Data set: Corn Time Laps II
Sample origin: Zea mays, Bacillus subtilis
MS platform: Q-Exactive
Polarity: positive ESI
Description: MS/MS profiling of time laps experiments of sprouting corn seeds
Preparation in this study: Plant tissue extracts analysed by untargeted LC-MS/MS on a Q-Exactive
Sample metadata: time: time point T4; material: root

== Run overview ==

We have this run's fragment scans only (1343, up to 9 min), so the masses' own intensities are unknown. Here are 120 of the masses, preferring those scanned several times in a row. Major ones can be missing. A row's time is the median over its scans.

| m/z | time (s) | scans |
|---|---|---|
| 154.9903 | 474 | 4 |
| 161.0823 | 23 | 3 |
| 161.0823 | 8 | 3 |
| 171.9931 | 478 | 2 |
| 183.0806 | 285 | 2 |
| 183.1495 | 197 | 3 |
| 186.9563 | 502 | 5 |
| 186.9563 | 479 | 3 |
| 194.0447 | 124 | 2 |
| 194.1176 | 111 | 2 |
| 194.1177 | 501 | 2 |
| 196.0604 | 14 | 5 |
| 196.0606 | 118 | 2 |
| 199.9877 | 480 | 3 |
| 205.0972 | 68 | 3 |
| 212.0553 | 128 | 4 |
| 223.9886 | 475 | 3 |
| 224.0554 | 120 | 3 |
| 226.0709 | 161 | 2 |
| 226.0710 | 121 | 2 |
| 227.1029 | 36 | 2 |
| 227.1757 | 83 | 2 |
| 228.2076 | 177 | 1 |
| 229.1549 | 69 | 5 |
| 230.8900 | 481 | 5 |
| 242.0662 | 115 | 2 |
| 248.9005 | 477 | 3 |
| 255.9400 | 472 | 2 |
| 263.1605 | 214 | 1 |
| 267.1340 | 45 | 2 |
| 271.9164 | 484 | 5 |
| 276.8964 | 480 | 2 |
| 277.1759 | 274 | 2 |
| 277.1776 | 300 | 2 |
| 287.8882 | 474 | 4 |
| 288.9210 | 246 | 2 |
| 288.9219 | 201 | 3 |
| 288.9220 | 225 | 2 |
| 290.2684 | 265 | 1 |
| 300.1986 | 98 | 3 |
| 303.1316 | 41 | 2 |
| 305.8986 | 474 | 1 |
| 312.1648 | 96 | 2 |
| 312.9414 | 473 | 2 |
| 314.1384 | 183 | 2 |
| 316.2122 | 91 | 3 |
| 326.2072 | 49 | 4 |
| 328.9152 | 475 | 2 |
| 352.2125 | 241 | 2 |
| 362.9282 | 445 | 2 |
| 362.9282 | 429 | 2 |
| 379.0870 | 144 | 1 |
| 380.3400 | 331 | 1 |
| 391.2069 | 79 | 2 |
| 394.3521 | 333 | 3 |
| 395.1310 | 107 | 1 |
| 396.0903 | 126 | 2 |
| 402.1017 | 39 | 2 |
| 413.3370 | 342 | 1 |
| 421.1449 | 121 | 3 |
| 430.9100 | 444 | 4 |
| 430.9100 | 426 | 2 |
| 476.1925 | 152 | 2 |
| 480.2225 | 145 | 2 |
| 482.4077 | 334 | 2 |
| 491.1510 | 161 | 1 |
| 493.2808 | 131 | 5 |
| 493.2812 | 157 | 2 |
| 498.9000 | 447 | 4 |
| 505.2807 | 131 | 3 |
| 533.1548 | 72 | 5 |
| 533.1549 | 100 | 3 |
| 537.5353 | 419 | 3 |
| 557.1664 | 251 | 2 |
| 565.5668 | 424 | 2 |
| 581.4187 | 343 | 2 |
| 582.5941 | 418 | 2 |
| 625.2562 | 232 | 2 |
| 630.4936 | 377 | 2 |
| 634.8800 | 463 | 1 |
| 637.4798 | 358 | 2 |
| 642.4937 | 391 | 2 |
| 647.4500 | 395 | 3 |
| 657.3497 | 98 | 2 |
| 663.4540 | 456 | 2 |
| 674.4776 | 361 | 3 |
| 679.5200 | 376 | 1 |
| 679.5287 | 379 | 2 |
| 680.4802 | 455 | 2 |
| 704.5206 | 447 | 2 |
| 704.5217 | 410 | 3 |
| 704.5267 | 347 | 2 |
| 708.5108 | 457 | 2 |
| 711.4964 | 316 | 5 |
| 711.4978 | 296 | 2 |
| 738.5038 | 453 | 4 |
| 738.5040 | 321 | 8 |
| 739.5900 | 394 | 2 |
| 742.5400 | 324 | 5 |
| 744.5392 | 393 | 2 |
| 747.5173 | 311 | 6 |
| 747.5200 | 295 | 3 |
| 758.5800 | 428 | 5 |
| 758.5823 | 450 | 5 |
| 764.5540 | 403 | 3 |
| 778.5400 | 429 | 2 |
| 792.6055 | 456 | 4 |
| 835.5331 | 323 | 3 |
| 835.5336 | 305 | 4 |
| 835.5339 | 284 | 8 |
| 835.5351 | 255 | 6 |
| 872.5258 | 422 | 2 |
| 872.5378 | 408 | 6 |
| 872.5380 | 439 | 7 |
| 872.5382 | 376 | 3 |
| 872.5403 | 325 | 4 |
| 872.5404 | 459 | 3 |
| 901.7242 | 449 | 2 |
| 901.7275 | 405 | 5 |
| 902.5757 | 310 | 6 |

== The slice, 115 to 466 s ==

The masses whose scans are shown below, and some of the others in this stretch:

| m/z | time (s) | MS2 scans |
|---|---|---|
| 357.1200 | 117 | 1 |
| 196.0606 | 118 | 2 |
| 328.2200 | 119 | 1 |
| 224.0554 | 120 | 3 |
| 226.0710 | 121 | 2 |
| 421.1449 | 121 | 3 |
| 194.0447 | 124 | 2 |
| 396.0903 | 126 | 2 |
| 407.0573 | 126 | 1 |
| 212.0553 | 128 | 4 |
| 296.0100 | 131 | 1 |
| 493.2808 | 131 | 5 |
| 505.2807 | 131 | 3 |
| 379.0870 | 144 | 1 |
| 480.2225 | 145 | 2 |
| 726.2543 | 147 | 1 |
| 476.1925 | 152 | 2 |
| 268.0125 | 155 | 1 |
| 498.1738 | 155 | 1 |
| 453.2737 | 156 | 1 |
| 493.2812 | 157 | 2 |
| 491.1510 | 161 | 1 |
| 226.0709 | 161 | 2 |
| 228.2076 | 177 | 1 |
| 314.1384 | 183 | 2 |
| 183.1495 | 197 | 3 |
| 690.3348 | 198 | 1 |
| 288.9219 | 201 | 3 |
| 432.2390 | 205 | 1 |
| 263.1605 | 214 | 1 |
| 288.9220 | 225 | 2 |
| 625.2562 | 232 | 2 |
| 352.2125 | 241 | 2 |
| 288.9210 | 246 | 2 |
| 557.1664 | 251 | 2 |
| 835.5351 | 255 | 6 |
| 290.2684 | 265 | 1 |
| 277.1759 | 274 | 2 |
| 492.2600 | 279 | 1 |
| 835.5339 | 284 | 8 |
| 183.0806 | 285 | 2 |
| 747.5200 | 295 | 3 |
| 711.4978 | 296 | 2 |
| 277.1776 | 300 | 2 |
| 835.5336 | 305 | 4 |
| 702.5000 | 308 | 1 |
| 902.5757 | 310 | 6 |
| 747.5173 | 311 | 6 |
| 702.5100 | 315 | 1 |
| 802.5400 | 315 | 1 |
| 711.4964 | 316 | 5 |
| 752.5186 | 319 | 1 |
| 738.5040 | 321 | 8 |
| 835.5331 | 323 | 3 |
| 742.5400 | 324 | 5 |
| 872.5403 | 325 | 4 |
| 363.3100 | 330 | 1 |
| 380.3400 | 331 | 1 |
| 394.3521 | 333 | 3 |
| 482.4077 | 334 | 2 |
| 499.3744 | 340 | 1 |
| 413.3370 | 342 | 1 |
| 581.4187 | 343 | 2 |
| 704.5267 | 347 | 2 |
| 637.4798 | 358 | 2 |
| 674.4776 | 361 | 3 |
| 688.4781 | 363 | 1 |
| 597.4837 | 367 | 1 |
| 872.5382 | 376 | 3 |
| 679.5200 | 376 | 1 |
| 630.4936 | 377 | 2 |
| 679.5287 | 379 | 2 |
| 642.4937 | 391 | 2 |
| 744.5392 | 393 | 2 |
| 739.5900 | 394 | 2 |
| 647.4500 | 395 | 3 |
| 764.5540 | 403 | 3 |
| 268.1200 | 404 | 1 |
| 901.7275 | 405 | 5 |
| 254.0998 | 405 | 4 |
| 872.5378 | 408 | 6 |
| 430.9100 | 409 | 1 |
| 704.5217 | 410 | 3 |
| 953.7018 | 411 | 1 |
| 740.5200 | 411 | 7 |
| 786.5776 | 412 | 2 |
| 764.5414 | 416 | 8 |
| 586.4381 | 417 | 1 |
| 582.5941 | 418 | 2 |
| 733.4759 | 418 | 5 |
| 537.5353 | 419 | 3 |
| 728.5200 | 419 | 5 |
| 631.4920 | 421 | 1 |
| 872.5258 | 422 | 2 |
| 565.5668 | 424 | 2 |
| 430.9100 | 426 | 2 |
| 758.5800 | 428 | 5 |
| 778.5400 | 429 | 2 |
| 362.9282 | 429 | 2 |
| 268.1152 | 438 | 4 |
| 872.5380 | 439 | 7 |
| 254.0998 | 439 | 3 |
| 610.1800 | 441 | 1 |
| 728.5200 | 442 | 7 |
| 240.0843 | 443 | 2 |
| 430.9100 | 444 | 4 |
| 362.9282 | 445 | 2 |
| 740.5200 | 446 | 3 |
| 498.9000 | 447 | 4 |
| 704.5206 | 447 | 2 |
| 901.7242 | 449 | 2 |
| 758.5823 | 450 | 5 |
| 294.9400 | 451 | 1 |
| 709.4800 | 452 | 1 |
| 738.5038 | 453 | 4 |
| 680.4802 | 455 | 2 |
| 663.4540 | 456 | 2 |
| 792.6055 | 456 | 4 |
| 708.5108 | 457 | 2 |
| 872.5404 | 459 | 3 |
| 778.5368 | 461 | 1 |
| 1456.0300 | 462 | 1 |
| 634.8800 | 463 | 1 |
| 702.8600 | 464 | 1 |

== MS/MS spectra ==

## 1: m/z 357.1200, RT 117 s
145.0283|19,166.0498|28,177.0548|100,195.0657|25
Likely formula C16H20O9 ([M+H]+, ion C16H21O9+). Class: Cinnamic acids and derivatives.
Chance of each structure for C16H20O9 [M+H]+:
- Feruloyl Hexoside, COc1cc(C=CC(=O)OC2OC(CO)C(O)C(O)C2O)ccc1O (20%)
- HY-N2723, COc1cc(C=CC(=O)OCC2OC(O)C(O)C(O)C2O)ccc1O (8%)
- not listed (72%)
Assigned peaks:
- 195.0657 C10H11O4+
- 177.0548 C10H9O3+
- 145.0283 C9H5O2+

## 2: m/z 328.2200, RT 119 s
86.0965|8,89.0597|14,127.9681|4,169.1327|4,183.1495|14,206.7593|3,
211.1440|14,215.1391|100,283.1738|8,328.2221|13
Fragments with one fitting formula: 89.0597 C4H9O2+, 86.0965 C5H12N+. Formula: undetermined. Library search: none.

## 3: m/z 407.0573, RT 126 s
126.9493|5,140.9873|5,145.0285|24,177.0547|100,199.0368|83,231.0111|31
Likely formula C16H16O11 ([M+Na]+, ion C16H16NaO11+).
Chance of each structure for C16H16O11 [M+Na]+:
- 2-Feruloylhydroxycitric acid, COc1cc(C=CC(=O)OC(C(=O)O)C(O)(CC(=O)O)C(=O)O)ccc1O (45%)
- not listed (55%)
Assigned peaks:
- 231.0111 C6H8NaO8+
- 199.0368 C10H8NaO3+
- 177.0547 C10H9O3+
- 145.0285 C9H5O2+

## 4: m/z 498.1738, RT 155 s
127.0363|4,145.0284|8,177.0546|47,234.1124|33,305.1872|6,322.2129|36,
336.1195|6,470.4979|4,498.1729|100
Likely formula C24H29NO9 ([M+Na]+, ion C24H29NNaO9+). Class: Organooxygen compounds.
Chance of each structure for C24H29NO9 [M+Na]+:
- N-feruloyl tyramine-4-O-glucoside, COc1cc(C=CC(=O)NCCc2ccc(OC3OC(CO)C(O)C(O)C3O)cc2)ccc1O (48%)
- COc1cc(C=CC(=O)NCCc2ccc(O)cc2)ccc1OC1OC(CO)C(O)C(O)C1O (6%)
- not listed (46%)
Assigned peaks:
- 498.1729 C24H29NNaO9+ precursor
- 336.1195 C18H19NNaO4+
- 305.1872 C20H26NaO+
- 234.1124 C13H16NO3+
- 177.0546 C10H9O3+
- 145.0284 C9H5O2+
- 127.0363 C4H8NaO3+

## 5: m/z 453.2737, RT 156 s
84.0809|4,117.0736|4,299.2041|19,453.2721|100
Best ion formula, uncertain: C25H38N2NaO4+. This ion alone may not settle the call.

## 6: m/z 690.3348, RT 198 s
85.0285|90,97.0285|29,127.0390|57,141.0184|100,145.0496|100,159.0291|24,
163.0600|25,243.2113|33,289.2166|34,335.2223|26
Likely formula C32H48O15 ([M+NH4]+, ion C32H52NO15+).
Assigned peaks:
- 335.2223 C20H31O4+
- 289.2166 C19H29O2+
- 243.2113 C18H27+
- 163.0600 C6H11O5+
- 159.0291 C6H7O5+
- 145.0496 C6H9O4+
- 141.0184 C6H5O4+
- 127.0390 C6H7O3+
- 97.0285 C5H5O2+
- 85.0285 C4H5O2+

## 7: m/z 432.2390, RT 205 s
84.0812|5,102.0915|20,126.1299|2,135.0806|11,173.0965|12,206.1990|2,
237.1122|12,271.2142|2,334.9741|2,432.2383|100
Likely formula C24H33NO6 ([M+H]+, ion C24H34NO6+). Class: Benzene and substituted derivatives.
Assigned peaks:
- 432.2383 C24H34NO6+ precursor
- 237.1122 C13H17O4+
- 173.0965 C12H13O+
- 135.0806 C9H11O+
- 102.0915 C5H12NO+
- 84.0812 C5H10N+

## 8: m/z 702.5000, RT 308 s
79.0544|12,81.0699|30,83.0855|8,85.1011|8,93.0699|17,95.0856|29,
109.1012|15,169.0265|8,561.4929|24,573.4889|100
Fragments with one fitting formula: 109.1012 C8H13+, 95.0856 C7H11+, 93.0699 C7H9+, 85.1011 C6H13+, 83.0855 C6H11+, 81.0699 C6H9+, 79.0544 C6H7+. Candidate ion formulas, none certain: C38H74NO6P2+, score 0.22. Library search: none.

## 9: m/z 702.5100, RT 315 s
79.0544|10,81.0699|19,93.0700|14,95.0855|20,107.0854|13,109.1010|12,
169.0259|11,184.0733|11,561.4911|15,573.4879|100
Ion formula C38H73NO8P+; adduct and structure open. Class: Glycerophospholipids.
Assigned peaks:
- 573.4879 C37H65O4+
- 184.0733 C5H15NO4P+
- 169.0259 C4H10O5P+
- 109.1010 C8H13+
- 107.0854 C8H11+
- 95.0855 C7H11+
- 93.0700 C7H9+
- 81.0699 C6H9+
- 79.0544 C6H7+

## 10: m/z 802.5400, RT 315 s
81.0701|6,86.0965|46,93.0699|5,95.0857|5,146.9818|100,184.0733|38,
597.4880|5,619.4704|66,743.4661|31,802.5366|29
Likely formula C44H78NO8P ([M+Na]+, ion C44H78NNaO8P+). Class: Glycerophospholipids.
Assigned peaks:
- 802.5366 C44H78NNaO8P+ precursor
- 743.4661 C41H69NaO8P+ loss of C3H9N
- 146.9818 C2H5NaO4P+
- 95.0857 C7H11+
- 93.0699 C7H9+
- 86.0965 C5H12N+
- 81.0701 C6H9+

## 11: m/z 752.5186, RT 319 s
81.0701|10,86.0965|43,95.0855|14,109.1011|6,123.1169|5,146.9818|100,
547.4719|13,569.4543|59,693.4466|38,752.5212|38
Likely formula C40H76NO8P ([M+Na]+, ion C40H76NNaO8P+). Class: Glycerophospholipids.
Assigned peaks:
- 752.5212 C40H76NNaO8P+ precursor
- 693.4466 C37H67NaO8P+ loss of C3H9N
- 146.9818 C2H5NaO4P+
- 123.1169 C9H15+
- 109.1011 C8H13+
- 95.0855 C7H11+
- 86.0965 C5H12N+
- 81.0701 C6H9+

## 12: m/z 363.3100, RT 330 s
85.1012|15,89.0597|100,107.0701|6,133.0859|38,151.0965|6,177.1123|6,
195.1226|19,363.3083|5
Ion formula C20H43O5+; adduct and structure open. Class: Organooxygen compounds.
Assigned peaks:
- 363.3083 C20H43O5+ precursor
- 195.1226 C8H19O5+
- 151.0965 C6H15O4+
- 107.0701 C4H11O3+
- 85.1012 C6H13+

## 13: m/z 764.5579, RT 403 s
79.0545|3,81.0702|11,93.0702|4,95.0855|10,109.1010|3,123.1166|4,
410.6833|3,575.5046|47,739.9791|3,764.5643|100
Fragments with one fitting formula: 123.1166 C9H15+, 109.1010 C8H13+, 95.0855 C7H11+, 93.0702 C7H9+, 81.0702 C6H9+, 79.0545 C6H7+. Formula: undetermined. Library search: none.

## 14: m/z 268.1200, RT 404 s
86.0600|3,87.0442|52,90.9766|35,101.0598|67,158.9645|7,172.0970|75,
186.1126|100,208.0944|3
Fragments with one fitting formula: 172.0970 C8H14NO3+, 101.0598 C5H9O2+, 87.0442 C4H7O2+. Formula: undetermined. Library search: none.

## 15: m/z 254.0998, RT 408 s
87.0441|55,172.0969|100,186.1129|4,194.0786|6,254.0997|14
[M+Na]+ of C10H17NO5; best candidate, uncertain: 2-[acetyl(2-acetyloxyethyl)amino]ethyl acetate, CC(=O)OCCN(CCOC(C)=O)C(C)=O. Class: Carboxylic acids and derivatives.
Chance of each structure for C10H17NO5 [M+Na]+:
- 2-[acetyl(2-acetyloxyethyl)amino]ethyl acetate, CC(=O)OCCN(CCOC(C)=O)C(C)=O (65%)
- not listed (35%)
Assigned peaks:
- 254.0997 C10H17NNaO5+ precursor
- 194.0786 C8H13NNaO3+ loss of C2H4O2
- 172.0969 C8H14NO3+ loss of C2H3NaO2
- 87.0441 C4H7O2+

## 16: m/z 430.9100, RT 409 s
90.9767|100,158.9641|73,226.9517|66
Reads as salt cluster ion.

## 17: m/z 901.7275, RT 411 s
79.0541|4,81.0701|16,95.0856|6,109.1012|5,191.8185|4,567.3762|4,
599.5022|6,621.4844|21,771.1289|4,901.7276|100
Best ion formula, uncertain: C57H98NaO6+.
Assigned peaks:
- 901.7276 C57H98NaO6+ precursor
- 621.4844 C39H66NaO4+
- 109.1012 C8H13+
- 95.0856 C7H11+
- 81.0701 C6H9+
- 79.0541 C6H7+

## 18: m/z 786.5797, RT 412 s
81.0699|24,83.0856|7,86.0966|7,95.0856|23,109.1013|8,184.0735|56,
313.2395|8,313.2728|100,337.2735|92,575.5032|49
Fragments with one fitting formula: 109.1013 C8H13+, 95.0856 C7H11+, 86.0966 C5H12N+, 83.0856 C6H11+, 81.0699 C6H9+. Formula: undetermined. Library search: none.

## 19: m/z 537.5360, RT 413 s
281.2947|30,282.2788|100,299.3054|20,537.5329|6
[M+H]+ of C34H68N2O2; probably N-[2-(hexadecanoylamino)ethyl]hexadecanamide, CCCCCCCCCCCCCCCC(=O)NCCNC(=O)CCCCCCCCCCCCCCC or a near isomer. Class: Fatty Acyls.
Assigned peaks:
- 537.5329 C34H69N2O2+ precursor
- 299.3054 C18H39N2O+
- 282.2788 C18H36NO+
- 281.2947 C18H37N2+

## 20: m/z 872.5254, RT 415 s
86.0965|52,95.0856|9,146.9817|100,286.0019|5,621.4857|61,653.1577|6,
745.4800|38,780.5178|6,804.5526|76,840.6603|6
Fragments with one fitting formula: 95.0856 C7H11+, 86.0965 C5H12N+. Commonly read as 86.0965 (leucine or isoleucine immonium), though other structures fit. Formula: undetermined. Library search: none.

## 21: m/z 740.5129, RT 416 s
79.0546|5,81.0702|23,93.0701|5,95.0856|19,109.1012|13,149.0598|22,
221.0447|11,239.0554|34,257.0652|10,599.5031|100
Fragments with one fitting formula: 109.1012 C8H13+, 95.0856 C7H11+, 93.0701 C7H9+, 81.0702 C6H9+, 79.0546 C6H7+. Candidate ion formulas, none certain: C44H70NO8+, score 0.09. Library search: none.

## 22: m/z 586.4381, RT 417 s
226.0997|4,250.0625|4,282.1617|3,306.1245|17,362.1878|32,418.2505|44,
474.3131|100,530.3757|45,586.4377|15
Likely formula C36H60NO3P ([M+H]+, ion C36H61NO3P+). Class: Benzene and substituted derivatives.
Chance of each structure for C36H60NO3P [M+H]+:
- CCCCN(CCCC)P(=O)(Oc1ccc(C(C)(C)C)cc1C(C)(C)C)Oc1ccc(C(C)(C)C)cc1C(C)(C)C (in silico) (11%)
- CC(C)(C)c1cc(C(C)(C)C)c(OP(N)(=O)Oc2c(C(C)(C)C)cc(C(C)(C)C)cc2C(C)(C)C)c(C(C)(C)C)c1 (in silico) (3%)
- not listed (86%)
Assigned peaks:
- 586.4377 C36H61NO3P+ precursor
- 530.3757 C32H53NO3P+ loss of C4H8
- 474.3131 C28H45NO3P+
- 418.2505 C24H37NO3P+
- 362.1878 C20H29NO3P+
- 306.1245 C16H21NO3P+
- 250.0625 C12H13NO3P+

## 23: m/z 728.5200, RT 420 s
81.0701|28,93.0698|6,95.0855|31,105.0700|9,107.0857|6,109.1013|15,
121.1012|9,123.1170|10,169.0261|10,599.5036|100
[M+NH4]+ of C40H71O8P; probably CCCCCC=CCC=CCCCCCCCC(=O)OCC(COP(=O)(O)OC)OC(=O)CCCCCCCC=CCC=CCCCCC or a near isomer. Class: Glycerophospholipids.
Assigned peaks:
- 599.5036 C39H67O4+
- 169.0261 C4H10O5P+
- 123.1170 C9H15+
- 121.1012 C9H13+
- 109.1013 C8H13+
- 107.0857 C8H11+
- 105.0700 C8H9+
- 95.0855 C7H11+
- 93.0698 C7H9+
- 81.0701 C6H9+

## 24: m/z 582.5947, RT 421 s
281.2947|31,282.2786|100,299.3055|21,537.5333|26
[M+NH4]+ of C36H72N2O2; a weak lead is N-[2-(hexadecanoylamino)ethyl]octadecanamide, CCCCCCCCCCCCCCCCCC(=O)NCCNC(=O)CCCCCCCCCCCCCCC or something close to it.
Assigned peaks:
- 537.5333 C34H69N2O2+ loss of C2H7N
- 299.3055 C18H39N2O+
- 282.2786 C18H36NO+
- 281.2947 C18H37N2+

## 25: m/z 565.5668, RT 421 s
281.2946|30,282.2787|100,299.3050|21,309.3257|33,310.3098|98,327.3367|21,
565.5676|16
[M+H]+ of C36H72N2O2; probably N-[2-(hexadecanoylamino)ethyl]octadecanamide, CCCCCCCCCCCCCCCCCC(=O)NCCNC(=O)CCCCCCCCCCCCCCC or a near isomer. Class: Fatty Acyls.
Assigned peaks:
- 565.5676 C36H73N2O2+ precursor
- 327.3367 C20H43N2O+
- 310.3098 C20H40NO+
- 309.3257 C20H41N2+
- 299.3050 C18H39N2O+
- 282.2787 C18H36NO+
- 281.2946 C18H37N2+

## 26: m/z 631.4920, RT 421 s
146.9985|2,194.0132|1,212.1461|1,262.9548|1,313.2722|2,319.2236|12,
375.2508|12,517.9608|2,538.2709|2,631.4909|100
Likely formula C37H68O6 ([M+Na]+, ion C37H68NaO6+). Class: Glycerolipids.
Assigned peaks:
- 631.4909 C37H68NaO6+ precursor
- 375.2508 C21H36NaO4+
- 319.2236 C18H32NaO3+
- 313.2722 C19H37O3+

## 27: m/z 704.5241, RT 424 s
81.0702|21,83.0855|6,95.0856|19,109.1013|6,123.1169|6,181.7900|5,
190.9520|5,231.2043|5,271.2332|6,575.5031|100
[M+NH4]+ of C38H71O8P; a weak lead is CCCCCC=CCC=CCCCCCCCC(=O)OC(COC(=O)CCCCCCCCCCCCCCC)COP(=O)(O)OC or something close to it. Class: Glycerophospholipids.
Assigned peaks:
- 575.5031 C37H67O4+
- 123.1169 C9H15+
- 109.1013 C8H13+
- 95.0856 C7H11+
- 83.0855 C6H11+
- 81.0702 C6H9+

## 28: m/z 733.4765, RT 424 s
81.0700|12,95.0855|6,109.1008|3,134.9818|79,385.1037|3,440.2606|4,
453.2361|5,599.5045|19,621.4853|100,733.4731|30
[M+Na]+ of C40H71O8P; a weak lead is CCCCCC=CCC=CCCCCCCCC(=O)OCC(COP(=O)(O)OC)OC(=O)CCCCCCCC=CCC=CCCCCC or something close to it.
Assigned peaks:
- 733.4731 C40H71NaO8P+ precursor
- 599.5045 C39H67O4+
- 453.2361 C22H39NaO6P+
- 134.9818 CH5NaO4P+
- 95.0855 C7H11+
- 81.0700 C6H9+

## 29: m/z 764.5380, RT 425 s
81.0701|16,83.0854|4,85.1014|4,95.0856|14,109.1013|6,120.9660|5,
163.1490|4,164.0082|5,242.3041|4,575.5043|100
Likely formula C40H75O10P ([M+NH4]+, ion C40H79NO10P+). Class: Glycerophospholipids.
Assigned peaks:
- 575.5043 C37H67O4+
- 109.1013 C8H13+
- 95.0856 C7H11+
- 85.1014 C6H13+
- 81.0701 C6H9+

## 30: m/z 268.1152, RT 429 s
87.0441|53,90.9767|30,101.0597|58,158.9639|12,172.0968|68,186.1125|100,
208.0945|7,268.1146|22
Likely formula C11H19NO5 ([M+Na]+, ion C11H19NNaO5+). Class: Carboxylic acids and derivatives. This ion alone may not settle the call.
Assigned peaks:
- 268.1146 C11H19NNaO5+ precursor
- 208.0945 C9H15NNaO3+ loss of C2H4O2
- 186.1125 C9H16NO3+ loss of C2H3NaO2
- 172.0968 C8H14NO3+ loss of C3H5NaO2
- 101.0597 C5H9O2+
- 87.0441 C4H7O2+

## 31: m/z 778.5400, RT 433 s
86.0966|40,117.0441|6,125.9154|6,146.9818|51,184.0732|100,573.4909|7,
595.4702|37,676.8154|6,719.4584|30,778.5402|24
Ion formula C42H78NNaO8P+; adduct and structure open. Class: Glycerophospholipids.
Assigned peaks:
- 778.5402 C42H78NNaO8P+ precursor
- 146.9818 C2H5NaO4P+
- 86.0966 C5H12N+

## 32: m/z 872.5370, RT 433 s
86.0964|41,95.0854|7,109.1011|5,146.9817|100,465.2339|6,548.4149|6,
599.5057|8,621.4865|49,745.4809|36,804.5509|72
Fragments with one fitting formula: 109.1011 C8H13+, 95.0854 C7H11+, 86.0964 C5H12N+. Commonly read as 86.0964 (leucine or isoleucine immonium), though other structures fit. Formula: undetermined. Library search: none.

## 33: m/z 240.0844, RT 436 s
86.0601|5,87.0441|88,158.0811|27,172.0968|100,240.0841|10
Fragments with one fitting formula: 87.0441 C4H7O2+. Candidate ion formulas, none certain: C9H15NNaO5+, score 0.13. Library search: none.

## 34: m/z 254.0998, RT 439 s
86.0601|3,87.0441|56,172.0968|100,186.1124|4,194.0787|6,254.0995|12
[M+Na]+ of C10H17NO5; best candidate, uncertain: 2-[acetyl(2-acetyloxyethyl)amino]ethyl acetate, CC(=O)OCCN(CCOC(C)=O)C(C)=O. Class: Carboxylic acids and derivatives.
Chance of each structure for C10H17NO5 [M+Na]+:
- 2-[acetyl(2-acetyloxyethyl)amino]ethyl acetate, CC(=O)OCCN(CCOC(C)=O)C(C)=O (65%)
- not listed (35%)
Assigned peaks:
- 254.0995 C10H17NNaO5+ precursor
- 194.0787 C8H13NNaO3+ loss of C2H4O2
- 172.0968 C8H14NO3+ loss of C2H3NaO2
- 87.0441 C4H7O2+

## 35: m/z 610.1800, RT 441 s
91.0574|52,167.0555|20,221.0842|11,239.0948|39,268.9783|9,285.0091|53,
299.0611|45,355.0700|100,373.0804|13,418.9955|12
Reads as siloxane background ion.

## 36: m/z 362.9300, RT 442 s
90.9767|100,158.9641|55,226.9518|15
Reads as salt cluster ion.

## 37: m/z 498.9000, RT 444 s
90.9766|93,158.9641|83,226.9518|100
Reads as salt cluster ion.

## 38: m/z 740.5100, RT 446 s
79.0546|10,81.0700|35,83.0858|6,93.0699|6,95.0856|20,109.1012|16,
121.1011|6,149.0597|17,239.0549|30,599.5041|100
Tentatively the lipid PE 34:2 (C39H74NO8P, [M+Na]+). What was isolated is the M+2 isotope of that ion.

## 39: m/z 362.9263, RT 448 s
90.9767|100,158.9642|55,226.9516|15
Reads as salt cluster ion.

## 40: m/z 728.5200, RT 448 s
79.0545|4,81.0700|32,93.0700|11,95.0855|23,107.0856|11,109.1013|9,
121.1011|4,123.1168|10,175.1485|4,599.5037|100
[M+NH4]+ of C40H71O8P; probably CCCCCC=CCC=CCCCCCCCC(=O)OCC(COP(=O)(O)OC)OC(=O)CCCCCCCC=CCC=CCCCCC or a near isomer.
Assigned peaks:
- 599.5037 C39H67O4+
- 123.1168 C9H15+
- 121.1011 C9H13+
- 109.1013 C8H13+
- 107.0856 C8H11+
- 95.0855 C7H11+
- 93.0700 C7H9+
- 81.0700 C6H9+

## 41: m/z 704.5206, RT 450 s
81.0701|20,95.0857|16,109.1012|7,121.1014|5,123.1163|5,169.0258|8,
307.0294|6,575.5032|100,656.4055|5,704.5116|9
[M+NH4]+ of C38H71O8P; a weak lead is CCCCCC=CCC=CCCCCCCCC(=O)OC(COC(=O)CCCCCCCCCCCCCCC)COP(=O)(O)OC or something close to it. Class: Glycerophospholipids.
Assigned peaks:
- 575.5032 C37H67O4+
- 169.0258 C4H10O5P+
- 123.1163 C9H15+
- 121.1014 C9H13+
- 109.1012 C8H13+
- 95.0857 C7H11+
- 81.0701 C6H9+

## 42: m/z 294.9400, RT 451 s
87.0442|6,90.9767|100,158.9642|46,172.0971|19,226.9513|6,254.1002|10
Reads as salt cluster ion.

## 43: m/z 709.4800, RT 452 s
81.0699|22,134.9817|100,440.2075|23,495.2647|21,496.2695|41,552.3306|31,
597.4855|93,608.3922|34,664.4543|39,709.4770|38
Likely formula C38H71O8P ([M+Na]+, ion C38H71NaO8P+).

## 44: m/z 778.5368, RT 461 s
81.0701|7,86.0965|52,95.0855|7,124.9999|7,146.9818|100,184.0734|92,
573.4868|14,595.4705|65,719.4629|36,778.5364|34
Ion formula C42H78NNaO8P+; adduct and structure open. Class: Glycerophospholipids.
Assigned peaks:
- 778.5364 C42H78NNaO8P+ precursor
- 719.4629 C39H69NaO8P+ loss of C3H9N
- 146.9818 C2H5NaO4P+
- 95.0855 C7H11+
- 86.0965 C5H12N+
- 81.0701 C6H9+

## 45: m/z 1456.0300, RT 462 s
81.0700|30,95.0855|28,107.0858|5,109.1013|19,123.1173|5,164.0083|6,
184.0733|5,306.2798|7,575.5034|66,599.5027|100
Fragments with one fitting formula: 109.1013 C8H13+, 107.0858 C8H11+, 95.0855 C7H11+, 81.0700 C6H9+. Formula: undetermined. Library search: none.

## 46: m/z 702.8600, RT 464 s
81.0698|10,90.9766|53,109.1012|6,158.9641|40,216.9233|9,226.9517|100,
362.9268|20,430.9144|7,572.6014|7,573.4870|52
Fragments with one fitting formula: 109.1012 C8H13+, 81.0698 C6H9+. Formula: undetermined. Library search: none.

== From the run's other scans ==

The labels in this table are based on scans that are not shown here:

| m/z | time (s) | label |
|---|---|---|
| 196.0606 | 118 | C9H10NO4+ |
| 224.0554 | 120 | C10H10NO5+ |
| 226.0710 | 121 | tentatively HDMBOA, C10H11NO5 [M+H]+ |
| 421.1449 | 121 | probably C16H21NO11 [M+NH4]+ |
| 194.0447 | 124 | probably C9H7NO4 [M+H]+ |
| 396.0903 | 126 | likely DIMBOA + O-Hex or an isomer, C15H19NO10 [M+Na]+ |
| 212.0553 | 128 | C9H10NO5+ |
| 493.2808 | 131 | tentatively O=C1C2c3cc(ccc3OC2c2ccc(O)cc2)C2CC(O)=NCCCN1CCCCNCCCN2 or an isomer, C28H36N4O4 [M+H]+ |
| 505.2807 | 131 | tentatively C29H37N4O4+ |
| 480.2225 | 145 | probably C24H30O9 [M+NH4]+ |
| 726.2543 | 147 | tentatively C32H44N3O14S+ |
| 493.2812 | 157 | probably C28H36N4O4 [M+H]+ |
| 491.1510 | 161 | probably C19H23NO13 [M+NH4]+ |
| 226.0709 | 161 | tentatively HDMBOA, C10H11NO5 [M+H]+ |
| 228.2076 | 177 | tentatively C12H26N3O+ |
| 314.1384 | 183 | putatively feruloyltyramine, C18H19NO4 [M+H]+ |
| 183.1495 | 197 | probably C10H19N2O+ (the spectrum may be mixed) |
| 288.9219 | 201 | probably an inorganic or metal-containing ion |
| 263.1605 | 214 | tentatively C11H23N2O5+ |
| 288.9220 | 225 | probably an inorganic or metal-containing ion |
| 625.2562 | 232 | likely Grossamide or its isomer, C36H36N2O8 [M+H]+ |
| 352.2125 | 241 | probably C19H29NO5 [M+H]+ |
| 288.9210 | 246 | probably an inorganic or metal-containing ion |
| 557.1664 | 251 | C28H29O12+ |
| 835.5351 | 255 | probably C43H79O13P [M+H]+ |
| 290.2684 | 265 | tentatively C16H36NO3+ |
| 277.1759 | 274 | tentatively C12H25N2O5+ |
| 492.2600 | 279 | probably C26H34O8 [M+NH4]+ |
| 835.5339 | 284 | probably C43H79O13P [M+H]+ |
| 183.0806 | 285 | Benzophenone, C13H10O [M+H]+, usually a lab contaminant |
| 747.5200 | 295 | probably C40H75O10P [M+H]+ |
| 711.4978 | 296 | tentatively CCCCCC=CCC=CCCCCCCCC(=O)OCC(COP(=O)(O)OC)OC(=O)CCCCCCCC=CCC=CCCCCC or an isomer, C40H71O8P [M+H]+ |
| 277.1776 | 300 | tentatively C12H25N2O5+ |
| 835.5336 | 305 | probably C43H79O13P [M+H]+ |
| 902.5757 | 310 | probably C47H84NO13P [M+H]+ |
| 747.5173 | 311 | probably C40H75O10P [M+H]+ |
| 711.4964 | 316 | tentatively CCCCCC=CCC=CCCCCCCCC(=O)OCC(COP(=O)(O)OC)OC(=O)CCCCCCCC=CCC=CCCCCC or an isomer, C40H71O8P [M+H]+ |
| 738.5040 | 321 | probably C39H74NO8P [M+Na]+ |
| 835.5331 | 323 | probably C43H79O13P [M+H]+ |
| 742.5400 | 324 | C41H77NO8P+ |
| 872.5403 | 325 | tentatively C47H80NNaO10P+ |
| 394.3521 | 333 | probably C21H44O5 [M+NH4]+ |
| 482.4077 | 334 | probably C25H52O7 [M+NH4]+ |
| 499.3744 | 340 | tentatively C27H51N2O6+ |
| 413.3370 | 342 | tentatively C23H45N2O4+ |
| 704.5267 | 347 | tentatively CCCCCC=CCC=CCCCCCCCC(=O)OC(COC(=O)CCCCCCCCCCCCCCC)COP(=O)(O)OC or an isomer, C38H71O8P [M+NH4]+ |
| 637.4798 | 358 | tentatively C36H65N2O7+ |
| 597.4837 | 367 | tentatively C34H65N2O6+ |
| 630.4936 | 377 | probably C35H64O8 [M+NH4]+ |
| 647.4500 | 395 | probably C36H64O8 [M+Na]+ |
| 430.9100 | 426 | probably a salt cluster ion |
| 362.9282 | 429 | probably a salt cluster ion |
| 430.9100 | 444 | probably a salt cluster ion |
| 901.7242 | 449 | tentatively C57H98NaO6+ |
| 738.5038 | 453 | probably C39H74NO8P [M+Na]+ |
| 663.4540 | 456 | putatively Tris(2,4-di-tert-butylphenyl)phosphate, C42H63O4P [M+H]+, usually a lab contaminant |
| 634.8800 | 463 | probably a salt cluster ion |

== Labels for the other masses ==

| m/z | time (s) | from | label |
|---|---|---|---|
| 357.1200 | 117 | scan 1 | probably C16H20O9 [M+H]+ |
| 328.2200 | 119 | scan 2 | unassigned |
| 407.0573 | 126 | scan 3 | probably C16H16O11 [M+Na]+ |
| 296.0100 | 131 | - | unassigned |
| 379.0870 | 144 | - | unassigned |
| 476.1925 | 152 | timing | probably [M+H]+ of the molecule that gives 498.1738 (C24H29NO9) |
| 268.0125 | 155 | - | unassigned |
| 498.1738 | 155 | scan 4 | probably C24H29NO9 [M+Na]+ |
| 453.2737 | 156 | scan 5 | tentatively C25H38N2NaO4+ |
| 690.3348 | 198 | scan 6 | probably C32H48O15 [M+NH4]+ |
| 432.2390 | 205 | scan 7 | probably C24H33NO6 [M+H]+ |
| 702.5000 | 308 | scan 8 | unassigned |
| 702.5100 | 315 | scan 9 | C38H73NO8P+ |
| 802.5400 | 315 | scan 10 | probably C44H78NO8P [M+Na]+ |
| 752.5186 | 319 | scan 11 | probably C40H76NO8P [M+Na]+ |
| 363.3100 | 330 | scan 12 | C20H43O5+ |
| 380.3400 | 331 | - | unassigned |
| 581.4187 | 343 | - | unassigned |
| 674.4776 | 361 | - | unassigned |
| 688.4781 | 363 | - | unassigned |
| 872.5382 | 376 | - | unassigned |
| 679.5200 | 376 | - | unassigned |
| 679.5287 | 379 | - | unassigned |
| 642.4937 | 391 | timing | probably [M+NH4]+ of the molecule that gives 647.4500 (C36H64O8) |
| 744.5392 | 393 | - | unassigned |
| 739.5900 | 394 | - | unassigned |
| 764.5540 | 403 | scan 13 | unassigned |
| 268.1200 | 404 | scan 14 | unassigned |
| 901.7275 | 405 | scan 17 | tentatively C57H98NaO6+ |
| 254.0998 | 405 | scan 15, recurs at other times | tentatively 2-[acetyl(2-acetyloxyethyl)amino]ethyl acetate, C10H17NO5 [M+Na]+, usually a lab contaminant (perhaps background, or a peak's tail) |
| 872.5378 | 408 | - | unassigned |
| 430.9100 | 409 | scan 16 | probably a salt cluster ion |
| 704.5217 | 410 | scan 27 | tentatively CCCCCC=CCC=CCCCCCCCC(=O)OC(COC(=O)CCCCCCCCCCCCCCC)COP(=O)(O)OC or an isomer, C38H71O8P [M+NH4]+ |
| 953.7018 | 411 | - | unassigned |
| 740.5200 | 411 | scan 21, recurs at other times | unassigned (perhaps background, or a peak's tail) |
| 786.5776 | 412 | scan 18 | unassigned |
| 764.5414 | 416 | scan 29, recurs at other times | probably C40H75O10P [M+NH4]+ (perhaps background, or a peak's tail) |
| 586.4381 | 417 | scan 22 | probably C36H60NO3P [M+H]+ |
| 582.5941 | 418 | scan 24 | tentatively N-[2-(hexadecanoylamino)ethyl]octadecanamide or an isomer, C36H72N2O2 [M+NH4]+, usually a lab contaminant |
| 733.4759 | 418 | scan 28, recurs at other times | tentatively CCCCCC=CCC=CCCCCCCCC(=O)OCC(COP(=O)(O)OC)OC(=O)CCCCCCCC=CCC=CCCCCC or an isomer, C40H71O8P [M+Na]+ (perhaps background, or a peak's tail) |
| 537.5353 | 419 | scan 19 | likely N-[2-(hexadecanoylamino)ethyl]hexadecanamide or an isomer, C34H68N2O2 [M+H]+, usually a lab contaminant |
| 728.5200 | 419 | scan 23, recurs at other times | likely CCCCCC=CCC=CCCCCCCCC(=O)OCC(COP(=O)(O)OC)OC(=O)CCCCCCCC=CCC=CCCCCC or an isomer, C40H71O8P [M+NH4]+ (perhaps background, or a peak's tail) |
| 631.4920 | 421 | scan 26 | probably C37H68O6 [M+Na]+ |
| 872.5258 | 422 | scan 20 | unassigned |
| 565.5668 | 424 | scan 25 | likely N-[2-(hexadecanoylamino)ethyl]octadecanamide or an isomer, C36H72N2O2 [M+H]+, usually a lab contaminant |
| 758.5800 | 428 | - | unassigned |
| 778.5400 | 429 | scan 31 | C42H78NNaO8P+ |
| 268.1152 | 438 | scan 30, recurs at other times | probably C11H19NO5 [M+Na]+ (perhaps background, or a peak's tail) |
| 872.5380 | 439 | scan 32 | unassigned |
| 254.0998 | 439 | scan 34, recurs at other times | tentatively 2-[acetyl(2-acetyloxyethyl)amino]ethyl acetate, C10H17NO5 [M+Na]+, usually a lab contaminant (perhaps background, or a peak's tail) |
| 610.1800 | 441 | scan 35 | probably a siloxane background ion |
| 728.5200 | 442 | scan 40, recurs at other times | likely CCCCCC=CCC=CCCCCCCCC(=O)OCC(COP(=O)(O)OC)OC(=O)CCCCCCCC=CCC=CCCCCC or an isomer, C40H71O8P [M+NH4]+ (perhaps background, or a peak's tail) |
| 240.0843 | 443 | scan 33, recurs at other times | unassigned (perhaps background, or a peak's tail) |
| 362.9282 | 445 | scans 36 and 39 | probably a salt cluster ion |
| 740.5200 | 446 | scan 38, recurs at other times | perhaps an isotope peak of C39H74NNaO8P+ (perhaps background, or a peak's tail) |
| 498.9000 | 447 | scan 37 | probably a salt cluster ion |
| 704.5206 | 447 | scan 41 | tentatively CCCCCC=CCC=CCCCCCCCC(=O)OC(COC(=O)CCCCCCCCCCCCCCC)COP(=O)(O)OC or an isomer, C38H71O8P [M+NH4]+ |
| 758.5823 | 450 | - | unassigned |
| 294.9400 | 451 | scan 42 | probably a salt cluster ion |
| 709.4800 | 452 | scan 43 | probably C38H71O8P [M+Na]+ |
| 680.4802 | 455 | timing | probably [M+NH4]+ of the molecule that gives 663.4540 (putatively Tris(2,4-di-tert-butylphenyl)phosphate), usually a lab contaminant |
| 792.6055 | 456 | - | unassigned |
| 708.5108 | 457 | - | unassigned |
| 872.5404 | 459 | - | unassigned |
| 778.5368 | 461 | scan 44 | C42H78NNaO8P+ |
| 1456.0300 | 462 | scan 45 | unassigned |
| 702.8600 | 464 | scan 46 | unassigned |

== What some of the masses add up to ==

- At 155 s, 2 masses probably come from one molecule, C24H29NO9: 498.1738 [M+Na]+ and 476.1925 [M+H]+.
- At 395 s, 2 masses probably come from one molecule, C36H64O8: 647.4500 [M+Na]+ and 642.4937 [M+NH4]+.
- At 456 s, 2 masses probably come from one molecule, putatively Tris(2,4-di-tert-butylphenyl)phosphate (C42H63O4P), usually a lab contaminant: 663.4540 [M+H]+ and 680.4802 [M+NH4]+.